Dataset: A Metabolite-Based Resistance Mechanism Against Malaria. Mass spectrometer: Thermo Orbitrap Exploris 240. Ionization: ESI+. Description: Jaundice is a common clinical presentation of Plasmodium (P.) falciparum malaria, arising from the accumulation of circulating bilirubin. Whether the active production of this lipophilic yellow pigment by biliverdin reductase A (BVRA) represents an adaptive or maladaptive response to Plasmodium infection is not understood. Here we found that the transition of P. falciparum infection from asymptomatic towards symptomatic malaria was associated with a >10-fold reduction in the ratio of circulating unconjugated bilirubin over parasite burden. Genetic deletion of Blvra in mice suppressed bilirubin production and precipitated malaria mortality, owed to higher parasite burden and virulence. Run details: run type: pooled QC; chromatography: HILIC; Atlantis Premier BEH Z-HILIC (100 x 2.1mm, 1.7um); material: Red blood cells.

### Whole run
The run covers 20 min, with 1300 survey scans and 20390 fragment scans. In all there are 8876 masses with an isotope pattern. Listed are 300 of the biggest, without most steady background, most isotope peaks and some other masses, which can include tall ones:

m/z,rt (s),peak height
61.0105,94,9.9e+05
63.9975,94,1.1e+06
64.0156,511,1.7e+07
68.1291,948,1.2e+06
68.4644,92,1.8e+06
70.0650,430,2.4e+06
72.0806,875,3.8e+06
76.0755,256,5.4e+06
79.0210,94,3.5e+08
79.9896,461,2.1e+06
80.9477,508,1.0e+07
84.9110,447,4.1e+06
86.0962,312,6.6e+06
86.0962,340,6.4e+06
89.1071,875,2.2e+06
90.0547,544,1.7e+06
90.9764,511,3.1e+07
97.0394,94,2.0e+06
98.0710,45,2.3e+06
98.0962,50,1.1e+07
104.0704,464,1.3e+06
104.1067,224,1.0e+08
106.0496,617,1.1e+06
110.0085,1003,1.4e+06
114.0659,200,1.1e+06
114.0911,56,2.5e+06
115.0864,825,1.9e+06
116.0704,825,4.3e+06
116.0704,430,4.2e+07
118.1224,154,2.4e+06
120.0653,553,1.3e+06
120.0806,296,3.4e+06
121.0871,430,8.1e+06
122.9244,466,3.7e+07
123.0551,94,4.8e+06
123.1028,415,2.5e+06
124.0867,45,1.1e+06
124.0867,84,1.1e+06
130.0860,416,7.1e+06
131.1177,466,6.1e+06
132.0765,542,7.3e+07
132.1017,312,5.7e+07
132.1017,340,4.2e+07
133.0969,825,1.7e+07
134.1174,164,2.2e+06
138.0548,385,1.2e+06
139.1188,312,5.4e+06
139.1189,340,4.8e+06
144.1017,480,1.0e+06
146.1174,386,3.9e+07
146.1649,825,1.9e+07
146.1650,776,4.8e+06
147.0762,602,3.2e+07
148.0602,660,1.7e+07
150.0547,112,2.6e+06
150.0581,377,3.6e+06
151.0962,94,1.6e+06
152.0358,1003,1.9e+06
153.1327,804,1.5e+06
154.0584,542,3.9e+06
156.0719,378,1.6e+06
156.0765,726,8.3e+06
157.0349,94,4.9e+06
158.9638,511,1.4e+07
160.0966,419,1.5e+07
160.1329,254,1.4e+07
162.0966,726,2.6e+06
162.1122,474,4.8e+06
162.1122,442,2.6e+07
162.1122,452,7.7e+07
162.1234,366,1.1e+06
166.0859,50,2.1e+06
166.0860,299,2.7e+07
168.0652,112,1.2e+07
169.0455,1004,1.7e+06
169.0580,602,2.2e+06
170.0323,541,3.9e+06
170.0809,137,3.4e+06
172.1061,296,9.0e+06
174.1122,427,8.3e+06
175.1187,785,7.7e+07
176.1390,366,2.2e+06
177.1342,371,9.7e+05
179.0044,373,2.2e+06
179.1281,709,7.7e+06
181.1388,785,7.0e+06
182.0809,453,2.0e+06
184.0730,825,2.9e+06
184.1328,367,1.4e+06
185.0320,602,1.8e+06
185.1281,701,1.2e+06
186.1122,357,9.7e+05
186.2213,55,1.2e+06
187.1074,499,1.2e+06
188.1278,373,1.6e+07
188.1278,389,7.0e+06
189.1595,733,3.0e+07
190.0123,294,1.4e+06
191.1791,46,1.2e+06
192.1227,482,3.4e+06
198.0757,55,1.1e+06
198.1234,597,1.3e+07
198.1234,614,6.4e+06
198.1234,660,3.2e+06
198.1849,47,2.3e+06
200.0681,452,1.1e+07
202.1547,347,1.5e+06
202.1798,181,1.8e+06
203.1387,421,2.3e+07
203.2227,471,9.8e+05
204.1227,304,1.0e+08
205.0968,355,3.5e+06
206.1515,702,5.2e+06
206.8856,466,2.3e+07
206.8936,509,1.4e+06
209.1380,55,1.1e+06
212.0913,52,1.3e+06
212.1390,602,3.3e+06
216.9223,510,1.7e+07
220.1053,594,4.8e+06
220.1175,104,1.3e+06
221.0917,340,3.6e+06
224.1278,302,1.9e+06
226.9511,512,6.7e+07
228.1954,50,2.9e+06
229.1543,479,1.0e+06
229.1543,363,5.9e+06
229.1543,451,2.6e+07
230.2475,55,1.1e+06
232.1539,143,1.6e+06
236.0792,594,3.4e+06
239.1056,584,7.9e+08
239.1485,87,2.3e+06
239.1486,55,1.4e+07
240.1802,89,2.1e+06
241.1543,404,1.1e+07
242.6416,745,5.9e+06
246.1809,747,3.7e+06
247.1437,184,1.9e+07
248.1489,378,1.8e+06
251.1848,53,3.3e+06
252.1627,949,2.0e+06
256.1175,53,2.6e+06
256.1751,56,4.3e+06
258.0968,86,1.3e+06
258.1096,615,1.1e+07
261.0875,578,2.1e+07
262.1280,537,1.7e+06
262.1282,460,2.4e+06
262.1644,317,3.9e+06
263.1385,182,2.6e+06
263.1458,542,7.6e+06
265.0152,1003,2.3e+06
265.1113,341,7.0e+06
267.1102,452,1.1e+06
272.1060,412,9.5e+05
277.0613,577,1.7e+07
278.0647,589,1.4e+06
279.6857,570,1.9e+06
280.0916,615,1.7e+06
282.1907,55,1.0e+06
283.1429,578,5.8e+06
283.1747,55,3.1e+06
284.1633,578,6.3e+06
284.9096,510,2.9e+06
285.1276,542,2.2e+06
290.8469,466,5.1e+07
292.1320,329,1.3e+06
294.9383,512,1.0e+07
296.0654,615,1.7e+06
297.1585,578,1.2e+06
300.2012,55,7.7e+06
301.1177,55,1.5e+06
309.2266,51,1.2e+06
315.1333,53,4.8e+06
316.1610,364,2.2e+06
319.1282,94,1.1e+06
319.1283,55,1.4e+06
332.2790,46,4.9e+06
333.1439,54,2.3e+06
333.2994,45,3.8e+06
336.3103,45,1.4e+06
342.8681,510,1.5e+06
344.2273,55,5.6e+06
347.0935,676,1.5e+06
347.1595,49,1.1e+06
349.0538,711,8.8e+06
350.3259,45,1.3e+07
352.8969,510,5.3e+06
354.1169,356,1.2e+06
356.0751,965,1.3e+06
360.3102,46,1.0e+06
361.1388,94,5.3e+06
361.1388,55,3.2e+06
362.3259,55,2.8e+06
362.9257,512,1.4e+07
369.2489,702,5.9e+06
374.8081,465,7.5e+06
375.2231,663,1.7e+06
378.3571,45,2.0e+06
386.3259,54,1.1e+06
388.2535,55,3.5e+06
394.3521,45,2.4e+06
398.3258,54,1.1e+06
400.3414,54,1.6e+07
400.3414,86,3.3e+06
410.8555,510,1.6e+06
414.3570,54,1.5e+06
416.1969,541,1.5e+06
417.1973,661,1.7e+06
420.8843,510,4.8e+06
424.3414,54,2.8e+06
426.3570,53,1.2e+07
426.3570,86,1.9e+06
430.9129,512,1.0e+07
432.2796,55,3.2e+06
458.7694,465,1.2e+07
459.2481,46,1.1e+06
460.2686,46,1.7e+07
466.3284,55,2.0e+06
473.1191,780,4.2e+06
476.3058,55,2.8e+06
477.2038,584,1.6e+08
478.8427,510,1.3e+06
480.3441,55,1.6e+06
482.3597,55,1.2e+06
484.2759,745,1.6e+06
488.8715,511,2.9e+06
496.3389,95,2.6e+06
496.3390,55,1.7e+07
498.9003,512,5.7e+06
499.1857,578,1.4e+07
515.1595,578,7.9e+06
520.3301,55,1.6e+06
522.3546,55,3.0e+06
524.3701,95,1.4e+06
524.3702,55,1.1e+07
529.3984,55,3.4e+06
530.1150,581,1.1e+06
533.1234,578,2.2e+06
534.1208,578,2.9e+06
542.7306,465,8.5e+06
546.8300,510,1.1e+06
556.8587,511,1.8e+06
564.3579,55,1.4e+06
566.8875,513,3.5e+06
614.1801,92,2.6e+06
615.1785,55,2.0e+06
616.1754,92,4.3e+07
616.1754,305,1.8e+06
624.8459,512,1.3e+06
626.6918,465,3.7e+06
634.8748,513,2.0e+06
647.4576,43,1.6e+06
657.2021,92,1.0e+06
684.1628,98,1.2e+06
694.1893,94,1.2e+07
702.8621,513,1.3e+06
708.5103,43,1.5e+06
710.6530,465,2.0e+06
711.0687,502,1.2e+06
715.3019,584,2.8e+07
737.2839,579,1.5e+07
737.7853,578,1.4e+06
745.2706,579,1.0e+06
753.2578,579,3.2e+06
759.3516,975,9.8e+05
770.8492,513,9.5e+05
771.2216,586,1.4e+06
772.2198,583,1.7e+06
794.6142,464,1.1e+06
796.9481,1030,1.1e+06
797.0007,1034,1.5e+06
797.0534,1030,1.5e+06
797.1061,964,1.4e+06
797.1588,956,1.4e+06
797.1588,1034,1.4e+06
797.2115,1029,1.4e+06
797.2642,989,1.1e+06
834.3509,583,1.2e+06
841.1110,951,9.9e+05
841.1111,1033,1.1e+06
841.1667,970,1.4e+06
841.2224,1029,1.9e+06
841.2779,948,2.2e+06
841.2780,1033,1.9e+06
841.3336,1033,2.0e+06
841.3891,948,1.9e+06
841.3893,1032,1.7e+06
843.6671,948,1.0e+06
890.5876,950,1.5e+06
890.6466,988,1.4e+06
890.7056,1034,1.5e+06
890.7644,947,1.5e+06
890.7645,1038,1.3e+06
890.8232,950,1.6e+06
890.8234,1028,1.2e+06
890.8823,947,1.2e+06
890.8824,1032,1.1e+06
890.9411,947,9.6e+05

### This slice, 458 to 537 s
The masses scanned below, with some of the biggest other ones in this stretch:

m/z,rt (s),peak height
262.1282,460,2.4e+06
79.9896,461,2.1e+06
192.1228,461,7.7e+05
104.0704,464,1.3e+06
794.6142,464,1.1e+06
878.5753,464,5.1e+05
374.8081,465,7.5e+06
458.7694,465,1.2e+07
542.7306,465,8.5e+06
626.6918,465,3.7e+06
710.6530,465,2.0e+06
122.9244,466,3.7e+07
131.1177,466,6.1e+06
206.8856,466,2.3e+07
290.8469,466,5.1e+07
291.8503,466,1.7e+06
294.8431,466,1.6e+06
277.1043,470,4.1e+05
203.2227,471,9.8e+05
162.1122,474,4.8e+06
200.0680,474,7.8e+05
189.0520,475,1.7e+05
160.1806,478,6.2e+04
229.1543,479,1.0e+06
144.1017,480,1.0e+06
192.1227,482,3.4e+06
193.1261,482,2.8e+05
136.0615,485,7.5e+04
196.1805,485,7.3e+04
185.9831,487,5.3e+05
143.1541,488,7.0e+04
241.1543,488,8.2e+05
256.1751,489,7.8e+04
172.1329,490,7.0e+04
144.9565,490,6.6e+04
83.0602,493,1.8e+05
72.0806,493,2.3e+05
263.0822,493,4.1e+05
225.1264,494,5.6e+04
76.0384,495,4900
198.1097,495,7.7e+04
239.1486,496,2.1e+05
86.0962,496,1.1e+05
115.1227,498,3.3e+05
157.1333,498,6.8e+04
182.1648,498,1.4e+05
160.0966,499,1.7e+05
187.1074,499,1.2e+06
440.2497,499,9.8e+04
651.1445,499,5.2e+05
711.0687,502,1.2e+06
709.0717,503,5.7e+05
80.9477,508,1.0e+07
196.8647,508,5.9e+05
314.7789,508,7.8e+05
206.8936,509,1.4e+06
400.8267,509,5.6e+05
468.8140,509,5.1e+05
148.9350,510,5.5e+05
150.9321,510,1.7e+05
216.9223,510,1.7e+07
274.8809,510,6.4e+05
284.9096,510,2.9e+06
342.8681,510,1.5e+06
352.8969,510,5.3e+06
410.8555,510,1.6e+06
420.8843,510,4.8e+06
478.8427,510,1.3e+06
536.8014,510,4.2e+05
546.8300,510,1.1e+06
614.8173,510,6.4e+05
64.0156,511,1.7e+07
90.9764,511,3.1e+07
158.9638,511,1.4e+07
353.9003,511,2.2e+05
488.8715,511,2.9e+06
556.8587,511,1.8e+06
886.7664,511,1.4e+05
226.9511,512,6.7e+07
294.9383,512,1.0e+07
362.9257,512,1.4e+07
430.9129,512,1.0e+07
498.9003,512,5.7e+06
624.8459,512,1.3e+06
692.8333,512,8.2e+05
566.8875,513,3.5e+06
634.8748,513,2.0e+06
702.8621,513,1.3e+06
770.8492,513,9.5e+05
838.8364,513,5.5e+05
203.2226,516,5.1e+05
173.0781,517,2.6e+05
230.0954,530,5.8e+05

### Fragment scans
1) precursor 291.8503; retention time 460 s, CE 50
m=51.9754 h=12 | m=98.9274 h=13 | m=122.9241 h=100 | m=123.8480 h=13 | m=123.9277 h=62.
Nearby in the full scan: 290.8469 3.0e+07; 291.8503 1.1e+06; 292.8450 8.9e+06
Reads as inorganic or metal-containing ion.

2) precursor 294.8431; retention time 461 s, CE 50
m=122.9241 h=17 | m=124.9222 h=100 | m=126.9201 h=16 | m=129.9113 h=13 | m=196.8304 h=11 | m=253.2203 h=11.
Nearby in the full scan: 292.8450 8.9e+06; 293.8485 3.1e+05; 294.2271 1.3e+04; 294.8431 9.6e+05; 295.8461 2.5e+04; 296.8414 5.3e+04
Reads as inorganic or metal-containing ion.

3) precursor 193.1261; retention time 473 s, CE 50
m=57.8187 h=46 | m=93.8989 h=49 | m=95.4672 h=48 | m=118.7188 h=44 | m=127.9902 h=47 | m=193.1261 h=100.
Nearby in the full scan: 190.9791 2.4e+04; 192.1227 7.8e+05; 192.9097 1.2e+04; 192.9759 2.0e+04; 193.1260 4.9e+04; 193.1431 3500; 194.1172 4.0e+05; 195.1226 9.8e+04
Best ion formula, uncertain: C8H18NO4+. The selected precursor is its M+1 isotope peak.

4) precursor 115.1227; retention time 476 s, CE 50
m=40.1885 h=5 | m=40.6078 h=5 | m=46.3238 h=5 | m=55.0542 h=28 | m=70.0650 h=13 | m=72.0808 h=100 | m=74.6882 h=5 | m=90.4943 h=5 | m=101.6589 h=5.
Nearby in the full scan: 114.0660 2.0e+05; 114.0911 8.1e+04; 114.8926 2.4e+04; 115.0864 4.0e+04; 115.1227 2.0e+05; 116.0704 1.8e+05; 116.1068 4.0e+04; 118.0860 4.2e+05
Ion C6H15N2+, likely [M+H]+ of C6H14N2; structure open.
Peaks:
- 55.0542 C4H7+ loss of C2H8N2
- 70.0650 C4H8N+ loss of C2H7N
- 72.0808 C4H10N+ loss of C2H5N
Chance of each structure for C6H14N2 [M+H]+:
- 0.05 2,4,5-trimethylimidazolidine, CC1NC(C)C(C)N1
- 0.04 2-methyl-1,3-diazepane, CC1NCCCCN1
- 0.04 N'-ethenylbutane-1,4-diamine, C=CNCCCCN
- 0.03 2-(aziridin-1-yl)-2-methylpropan-1-amine, CC(C)(CN)N1CC1
- 0.84 something else

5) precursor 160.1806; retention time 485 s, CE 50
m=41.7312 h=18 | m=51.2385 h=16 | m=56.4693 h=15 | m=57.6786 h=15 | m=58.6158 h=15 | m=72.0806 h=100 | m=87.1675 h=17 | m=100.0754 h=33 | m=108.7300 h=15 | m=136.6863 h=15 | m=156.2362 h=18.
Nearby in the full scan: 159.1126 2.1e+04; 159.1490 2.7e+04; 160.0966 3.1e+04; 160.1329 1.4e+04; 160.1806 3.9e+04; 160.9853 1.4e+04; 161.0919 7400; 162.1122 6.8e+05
Composition C8H22N3+; not identified further. Much of the strong signal is not assigned to this ion. The spectrum may be mixed.

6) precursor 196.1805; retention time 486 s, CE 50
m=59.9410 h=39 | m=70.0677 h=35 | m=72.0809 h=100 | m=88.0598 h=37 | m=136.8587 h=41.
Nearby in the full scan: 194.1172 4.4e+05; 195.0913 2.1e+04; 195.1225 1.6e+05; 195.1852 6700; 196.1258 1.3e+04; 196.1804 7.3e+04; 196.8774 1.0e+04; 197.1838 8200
Best ion formula, uncertain: C11H22N3+. Much of the strong signal is not assigned to this ion.

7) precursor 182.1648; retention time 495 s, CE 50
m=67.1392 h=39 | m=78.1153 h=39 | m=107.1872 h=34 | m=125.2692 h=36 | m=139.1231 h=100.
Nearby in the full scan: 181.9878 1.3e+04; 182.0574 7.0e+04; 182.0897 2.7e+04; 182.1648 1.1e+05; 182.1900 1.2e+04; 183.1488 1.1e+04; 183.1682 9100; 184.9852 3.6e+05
Composition C10H20N3+; not identified further. A better scan would help confirm this. Much of the strong signal is not assigned to this ion. The spectrum may be mixed.

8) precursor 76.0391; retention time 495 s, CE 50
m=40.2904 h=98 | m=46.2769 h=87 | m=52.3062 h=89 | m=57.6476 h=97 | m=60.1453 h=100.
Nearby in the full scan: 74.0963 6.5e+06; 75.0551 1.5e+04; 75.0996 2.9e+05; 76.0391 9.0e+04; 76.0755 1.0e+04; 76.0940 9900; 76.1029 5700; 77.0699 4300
Best ion formula, uncertain: C2H6NO2+. A better scan would help confirm this. Much of the strong signal is not assigned to this ion.

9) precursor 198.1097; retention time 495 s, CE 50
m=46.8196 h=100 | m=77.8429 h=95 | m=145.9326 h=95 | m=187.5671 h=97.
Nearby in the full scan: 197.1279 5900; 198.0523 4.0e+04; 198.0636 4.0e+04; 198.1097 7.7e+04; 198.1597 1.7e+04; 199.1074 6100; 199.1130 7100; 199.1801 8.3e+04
Composition C8H17NNaO3+; not identified further. This ion alone may not settle the call. Much of the strong signal is not assigned to this ion. The spectrum may be mixed.

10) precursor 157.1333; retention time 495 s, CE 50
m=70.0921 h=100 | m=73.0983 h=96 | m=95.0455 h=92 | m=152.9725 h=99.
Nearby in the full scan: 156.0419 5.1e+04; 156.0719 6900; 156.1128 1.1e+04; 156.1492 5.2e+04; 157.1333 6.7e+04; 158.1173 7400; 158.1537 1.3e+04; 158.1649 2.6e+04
Composition C8H17N2O+; not identified further. A better scan would help confirm this. Much of the strong signal is not assigned to this ion.

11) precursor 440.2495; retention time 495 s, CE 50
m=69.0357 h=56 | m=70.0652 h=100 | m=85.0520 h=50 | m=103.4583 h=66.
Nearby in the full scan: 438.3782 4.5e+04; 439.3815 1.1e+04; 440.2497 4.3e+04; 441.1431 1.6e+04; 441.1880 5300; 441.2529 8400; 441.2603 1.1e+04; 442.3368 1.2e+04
Ion C20H34N5O6+, likely [M+H]+ of C20H33N5O6; structure open. Likely class: Polypeptides. A better scan would help confirm this.
Peaks:
- 70.0652 C4H8N+
Chance of each structure for C20H33N5O6 [M+H]+:
- 0.07 CC(C)C(N)C(=O)N1CCCC1C(=O)N1CCCC1C(=O)NC(CCC(N)=O)C(=O)O (in silico)
- 0.05 CC(C)C(NC(=O)C1CCCN1C(=O)C1CCCN1)C(=O)NC(CCC(N)=O)C(=O)O (in silico)
- 0.88 something else

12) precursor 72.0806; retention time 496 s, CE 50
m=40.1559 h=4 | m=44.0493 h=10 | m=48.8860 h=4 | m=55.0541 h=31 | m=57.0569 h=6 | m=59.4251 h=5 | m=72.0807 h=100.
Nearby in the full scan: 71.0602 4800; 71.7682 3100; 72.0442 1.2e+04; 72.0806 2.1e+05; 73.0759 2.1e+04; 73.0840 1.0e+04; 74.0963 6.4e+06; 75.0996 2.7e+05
Ion C4H10N+, likely [M+H]+ of C4H9N; structure open.
Peaks:
- 44.0493 C2H6N+ loss of C2H4
- 55.0541 C4H7+ loss of NH3
- 72.0807 C4H10N+ (precursor)
Chance of each structure:
- 0.21 Pyrrolidine, C1CCNC1 as [M+H]+
- 0.05 1-amino-2-methylpropan-2-ol, CC(C)(O)CN as [M+H-H2O]+
- 0.74 something else

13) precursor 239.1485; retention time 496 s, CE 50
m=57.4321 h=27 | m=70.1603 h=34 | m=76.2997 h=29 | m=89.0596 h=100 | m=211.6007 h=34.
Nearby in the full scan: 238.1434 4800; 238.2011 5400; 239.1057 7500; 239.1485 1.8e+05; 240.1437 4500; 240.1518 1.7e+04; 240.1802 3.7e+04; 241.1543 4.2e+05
Composition C10H23O6+; not identified further. A better scan would help confirm this. Much of the strong signal is not assigned to this ion.

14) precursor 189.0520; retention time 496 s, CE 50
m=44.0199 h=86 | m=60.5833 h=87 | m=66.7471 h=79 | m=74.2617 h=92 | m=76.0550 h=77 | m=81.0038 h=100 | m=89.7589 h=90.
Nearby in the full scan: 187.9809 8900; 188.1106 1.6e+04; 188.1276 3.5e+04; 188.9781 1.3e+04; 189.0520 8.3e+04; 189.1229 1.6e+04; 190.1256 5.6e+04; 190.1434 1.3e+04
Composition C6H14KO4+; not identified further. This ion alone may not settle the call. Much of the strong signal is not assigned to this ion.

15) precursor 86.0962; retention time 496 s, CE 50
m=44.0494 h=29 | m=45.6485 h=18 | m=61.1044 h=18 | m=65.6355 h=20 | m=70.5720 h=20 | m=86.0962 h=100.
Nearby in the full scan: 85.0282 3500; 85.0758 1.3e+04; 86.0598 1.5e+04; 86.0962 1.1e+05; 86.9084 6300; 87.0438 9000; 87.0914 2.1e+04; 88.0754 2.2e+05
Composition C5H12N+; not identified further. A better scan would help confirm this.

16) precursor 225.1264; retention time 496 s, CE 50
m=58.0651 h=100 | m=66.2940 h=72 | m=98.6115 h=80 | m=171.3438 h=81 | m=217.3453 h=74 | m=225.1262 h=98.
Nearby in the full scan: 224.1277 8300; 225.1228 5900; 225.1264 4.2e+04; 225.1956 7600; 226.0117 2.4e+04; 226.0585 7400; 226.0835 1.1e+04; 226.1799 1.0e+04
Composition C8H21N2O3S+; not identified further. A better scan would help confirm this. Much of the strong signal is not assigned to this ion.

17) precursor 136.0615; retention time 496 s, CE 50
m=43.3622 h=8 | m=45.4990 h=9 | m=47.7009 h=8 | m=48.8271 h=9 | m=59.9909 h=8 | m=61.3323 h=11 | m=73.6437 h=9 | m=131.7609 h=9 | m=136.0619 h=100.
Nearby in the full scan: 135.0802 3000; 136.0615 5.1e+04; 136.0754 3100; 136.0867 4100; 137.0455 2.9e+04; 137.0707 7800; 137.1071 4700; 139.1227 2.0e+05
Composition C5H6N5+; not identified further. A better scan would help confirm this.

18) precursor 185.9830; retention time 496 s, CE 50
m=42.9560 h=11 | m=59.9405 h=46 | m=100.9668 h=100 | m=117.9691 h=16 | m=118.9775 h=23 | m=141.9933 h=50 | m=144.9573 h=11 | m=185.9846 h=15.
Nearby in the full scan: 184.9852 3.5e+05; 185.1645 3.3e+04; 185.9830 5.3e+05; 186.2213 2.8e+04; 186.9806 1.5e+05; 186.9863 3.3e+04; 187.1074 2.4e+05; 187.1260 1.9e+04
Reads as inorganic or metal-containing ion.

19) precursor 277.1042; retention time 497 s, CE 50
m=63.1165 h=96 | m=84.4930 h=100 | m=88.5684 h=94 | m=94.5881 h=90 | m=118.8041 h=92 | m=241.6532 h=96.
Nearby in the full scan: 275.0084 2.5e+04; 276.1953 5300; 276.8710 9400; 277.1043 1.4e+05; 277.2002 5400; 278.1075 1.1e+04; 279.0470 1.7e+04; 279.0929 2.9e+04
Best ion formula, uncertain: C10H22KO6+. This ion alone may not settle the call. Much of the strong signal is not assigned to this ion.

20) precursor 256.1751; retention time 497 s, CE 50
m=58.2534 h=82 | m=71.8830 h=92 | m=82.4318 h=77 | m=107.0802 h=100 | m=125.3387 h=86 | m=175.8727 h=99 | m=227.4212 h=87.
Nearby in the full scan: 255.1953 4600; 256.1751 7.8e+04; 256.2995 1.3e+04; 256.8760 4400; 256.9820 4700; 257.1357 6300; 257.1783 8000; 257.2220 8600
Best ion formula, uncertain: C10H26NO6+. This ion alone may not settle the call. Much of the strong signal is not assigned to this ion.

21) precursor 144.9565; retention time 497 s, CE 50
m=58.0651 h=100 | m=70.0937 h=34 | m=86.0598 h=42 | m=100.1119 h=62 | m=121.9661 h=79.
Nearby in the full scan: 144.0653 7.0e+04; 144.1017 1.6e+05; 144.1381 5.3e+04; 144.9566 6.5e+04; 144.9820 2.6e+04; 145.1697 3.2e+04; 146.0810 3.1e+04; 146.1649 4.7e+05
Reads as inorganic or metal-containing ion. A better scan would help confirm this. The spectrum may be mixed.

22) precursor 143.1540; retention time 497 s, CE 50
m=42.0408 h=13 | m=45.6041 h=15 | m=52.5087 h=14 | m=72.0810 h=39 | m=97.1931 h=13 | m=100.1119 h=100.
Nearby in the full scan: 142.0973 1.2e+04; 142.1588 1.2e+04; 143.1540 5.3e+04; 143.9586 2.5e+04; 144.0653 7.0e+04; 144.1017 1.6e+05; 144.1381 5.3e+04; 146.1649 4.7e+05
Ion C8H19N2+, likely [M+H]+ of C8H18N2; structure open.
Peaks:
- 72.0810 C4H10N+ loss of C4H9N
- 100.1119 C6H14N+ loss of C2H5N

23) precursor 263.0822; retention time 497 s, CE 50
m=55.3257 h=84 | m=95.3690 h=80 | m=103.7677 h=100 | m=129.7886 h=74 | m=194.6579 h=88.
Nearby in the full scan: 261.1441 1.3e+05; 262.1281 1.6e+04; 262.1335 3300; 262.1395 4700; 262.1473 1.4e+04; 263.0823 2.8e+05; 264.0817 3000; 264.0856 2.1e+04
Best ion formula, uncertain: C8H20KN2O3S+. This ion alone may not settle the call. Much of the strong signal is not assigned to this ion.

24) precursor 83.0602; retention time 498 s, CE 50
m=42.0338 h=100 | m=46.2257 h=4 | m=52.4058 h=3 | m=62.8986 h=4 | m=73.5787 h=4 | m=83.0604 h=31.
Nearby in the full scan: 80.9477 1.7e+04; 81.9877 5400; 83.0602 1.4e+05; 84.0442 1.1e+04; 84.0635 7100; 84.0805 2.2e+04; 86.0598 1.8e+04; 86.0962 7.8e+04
Composition C4H7N2+; not identified further. A better scan would help confirm this.
Peaks:
- 42.0338 C2H4N+ loss of C2H3N
- 83.0604 C4H7N2+ (precursor)

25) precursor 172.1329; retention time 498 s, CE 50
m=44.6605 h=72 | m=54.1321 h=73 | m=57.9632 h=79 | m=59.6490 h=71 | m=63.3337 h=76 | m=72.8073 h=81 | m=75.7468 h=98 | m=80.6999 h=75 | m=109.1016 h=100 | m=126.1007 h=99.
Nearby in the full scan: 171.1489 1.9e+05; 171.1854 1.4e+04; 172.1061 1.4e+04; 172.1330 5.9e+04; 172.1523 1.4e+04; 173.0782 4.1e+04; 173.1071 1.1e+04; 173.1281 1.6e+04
Composition C9H18NO2+; not identified further. Much of the strong signal is not assigned to this ion.

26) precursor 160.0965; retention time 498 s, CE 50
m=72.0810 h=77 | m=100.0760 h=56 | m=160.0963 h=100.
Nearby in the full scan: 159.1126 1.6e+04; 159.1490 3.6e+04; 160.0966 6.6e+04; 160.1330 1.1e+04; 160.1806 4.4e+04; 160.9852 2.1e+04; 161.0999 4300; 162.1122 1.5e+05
Ion C7H14NO3+, likely [M+H]+ of C7H13NO3; structure open. The spectrum may be mixed.
Peaks:
- 72.0810 C4H10N+ loss of C3H4O3
- 100.0760 C5H10NO+ loss of C2H4O2
- 160.0963 C7H14NO3+ (precursor)

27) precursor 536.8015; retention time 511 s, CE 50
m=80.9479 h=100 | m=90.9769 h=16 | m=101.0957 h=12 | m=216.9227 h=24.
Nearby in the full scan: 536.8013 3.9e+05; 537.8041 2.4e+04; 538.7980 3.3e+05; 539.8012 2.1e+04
Reads as inorganic or metal-containing ion.

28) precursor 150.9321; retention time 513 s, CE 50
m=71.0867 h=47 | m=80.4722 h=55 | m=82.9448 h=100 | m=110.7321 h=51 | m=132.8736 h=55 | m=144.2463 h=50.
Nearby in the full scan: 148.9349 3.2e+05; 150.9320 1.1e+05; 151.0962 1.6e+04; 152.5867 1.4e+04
Best ion formula, uncertain: C2H2Cl2NaO2+. Much of the strong signal is not assigned to this ion.

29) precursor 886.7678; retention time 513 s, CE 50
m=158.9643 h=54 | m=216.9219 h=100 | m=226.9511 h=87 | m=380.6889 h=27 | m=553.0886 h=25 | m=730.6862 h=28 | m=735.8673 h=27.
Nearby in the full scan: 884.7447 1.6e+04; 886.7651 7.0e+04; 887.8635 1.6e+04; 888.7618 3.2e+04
Probably not a sample metabolite as such: salt cluster ion, C11H11O22Cl2Na14+.

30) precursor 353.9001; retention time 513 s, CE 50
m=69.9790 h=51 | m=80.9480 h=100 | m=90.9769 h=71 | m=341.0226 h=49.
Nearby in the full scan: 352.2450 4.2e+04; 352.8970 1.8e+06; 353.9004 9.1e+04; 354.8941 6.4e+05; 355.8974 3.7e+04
Reads as inorganic or metal-containing ion.

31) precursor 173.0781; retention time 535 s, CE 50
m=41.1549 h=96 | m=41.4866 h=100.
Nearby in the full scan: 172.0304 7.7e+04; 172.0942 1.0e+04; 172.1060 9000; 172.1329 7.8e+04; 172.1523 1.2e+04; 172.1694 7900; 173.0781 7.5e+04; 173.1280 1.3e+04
Composition C6H14NaO4+; not identified further. This ion alone may not settle the call. Much of the strong signal is not assigned to this ion.

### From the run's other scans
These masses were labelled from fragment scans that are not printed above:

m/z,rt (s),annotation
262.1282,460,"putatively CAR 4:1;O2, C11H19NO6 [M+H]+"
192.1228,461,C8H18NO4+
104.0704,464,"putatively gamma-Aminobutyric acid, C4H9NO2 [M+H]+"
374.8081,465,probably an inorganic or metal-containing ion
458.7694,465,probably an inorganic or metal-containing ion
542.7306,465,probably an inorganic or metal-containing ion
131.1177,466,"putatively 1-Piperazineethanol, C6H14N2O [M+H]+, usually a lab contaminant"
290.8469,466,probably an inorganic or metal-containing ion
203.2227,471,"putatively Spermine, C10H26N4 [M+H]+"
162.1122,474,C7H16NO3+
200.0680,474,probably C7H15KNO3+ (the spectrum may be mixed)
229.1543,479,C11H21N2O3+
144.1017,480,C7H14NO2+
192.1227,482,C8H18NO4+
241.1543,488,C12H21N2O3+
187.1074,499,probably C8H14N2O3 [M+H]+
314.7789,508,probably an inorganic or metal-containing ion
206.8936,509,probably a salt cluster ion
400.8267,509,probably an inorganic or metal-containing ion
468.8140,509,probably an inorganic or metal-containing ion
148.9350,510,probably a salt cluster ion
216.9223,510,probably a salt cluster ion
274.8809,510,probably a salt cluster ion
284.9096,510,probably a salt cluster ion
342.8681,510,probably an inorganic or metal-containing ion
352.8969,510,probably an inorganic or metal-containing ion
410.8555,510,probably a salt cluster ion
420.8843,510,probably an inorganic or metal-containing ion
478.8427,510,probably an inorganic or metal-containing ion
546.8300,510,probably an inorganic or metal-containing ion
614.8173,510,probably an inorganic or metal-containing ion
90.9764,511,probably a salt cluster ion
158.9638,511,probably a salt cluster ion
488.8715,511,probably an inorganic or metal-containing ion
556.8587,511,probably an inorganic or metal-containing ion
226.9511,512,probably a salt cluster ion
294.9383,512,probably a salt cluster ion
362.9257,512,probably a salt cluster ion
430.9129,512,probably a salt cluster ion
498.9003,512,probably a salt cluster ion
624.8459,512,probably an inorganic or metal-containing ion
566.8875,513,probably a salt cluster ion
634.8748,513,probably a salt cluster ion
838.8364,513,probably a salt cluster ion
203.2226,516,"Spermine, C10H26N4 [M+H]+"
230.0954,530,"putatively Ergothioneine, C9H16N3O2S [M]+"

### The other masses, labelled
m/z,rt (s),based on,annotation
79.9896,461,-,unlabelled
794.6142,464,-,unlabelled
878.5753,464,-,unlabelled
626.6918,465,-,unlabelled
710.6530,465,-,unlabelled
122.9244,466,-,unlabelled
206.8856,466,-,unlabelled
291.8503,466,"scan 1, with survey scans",probably an isotope peak of 290.8469
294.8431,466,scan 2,probably an inorganic or metal-containing ion
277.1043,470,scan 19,tentatively C10H22KO6+ (the spectrum may be mixed)
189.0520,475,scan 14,probably C6H14KO4+ (the spectrum may be mixed)
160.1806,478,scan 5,probably C8H22N3+ (the spectrum may be mixed)
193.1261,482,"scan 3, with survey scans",probably an isotope peak of 192.1227
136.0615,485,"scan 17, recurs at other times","probably C5H6N5+ (perhaps background, or a peak's tail)"
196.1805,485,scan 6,tentatively C11H22N3+ (the spectrum may be mixed)
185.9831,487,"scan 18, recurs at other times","probably an inorganic or metal-containing ion (perhaps background, or a peak's tail)"
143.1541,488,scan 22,probably C8H18N2 [M+H]+
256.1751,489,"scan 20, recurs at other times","tentatively C10H26NO6+ (the spectrum may be mixed) (perhaps background, or a peak's tail)"
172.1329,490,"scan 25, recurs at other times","probably C9H18NO2+ (the spectrum may be mixed) (perhaps background, or a peak's tail)"
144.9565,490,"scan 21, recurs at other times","probably an inorganic or metal-containing ion (perhaps background, or a peak's tail)"
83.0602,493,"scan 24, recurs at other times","probably C4H7N2+ (perhaps background, or a peak's tail)"
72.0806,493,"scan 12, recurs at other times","probably C4H9N [M+H]+ (perhaps background, or a peak's tail)"
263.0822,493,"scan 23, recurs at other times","tentatively C8H20KN2O3S+ (the spectrum may be mixed) (perhaps background, or a peak's tail)"
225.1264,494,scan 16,probably C8H21N2O3S+ (the spectrum may be mixed)
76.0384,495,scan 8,tentatively C2H6NO2+ (the spectrum may be mixed)
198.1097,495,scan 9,probably C8H17NNaO3+ (the spectrum may be mixed)
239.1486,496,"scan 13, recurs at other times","probably C10H23O6+ (the spectrum may be mixed) (perhaps background, or a peak's tail)"
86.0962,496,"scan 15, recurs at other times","probably C5H12N+ (perhaps background, or a peak's tail)"
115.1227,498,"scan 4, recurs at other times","probably C6H14N2 [M+H]+ (perhaps background, or a peak's tail)"
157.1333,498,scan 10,probably C8H17N2O+ (the spectrum may be mixed)
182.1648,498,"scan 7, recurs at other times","probably C10H20N3+ (the spectrum may be mixed) (perhaps background, or a peak's tail)"
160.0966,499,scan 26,probably C7H13NO3 [M+H]+ (the spectrum may be mixed)
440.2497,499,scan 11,probably C20H33N5O6 [M+H]+
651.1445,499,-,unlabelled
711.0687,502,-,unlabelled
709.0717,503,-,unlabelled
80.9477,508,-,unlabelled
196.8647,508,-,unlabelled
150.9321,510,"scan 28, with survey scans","probably an isotope peak of 148.9350, and not the ion that its scan alone suggests"
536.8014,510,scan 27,probably an inorganic or metal-containing ion
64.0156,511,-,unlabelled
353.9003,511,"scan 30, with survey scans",probably an isotope peak of 352.8969
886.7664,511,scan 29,probably a salt cluster ion
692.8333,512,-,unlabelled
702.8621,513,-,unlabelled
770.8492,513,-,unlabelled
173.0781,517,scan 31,probably C6H14NaO4+ (the spectrum may be mixed)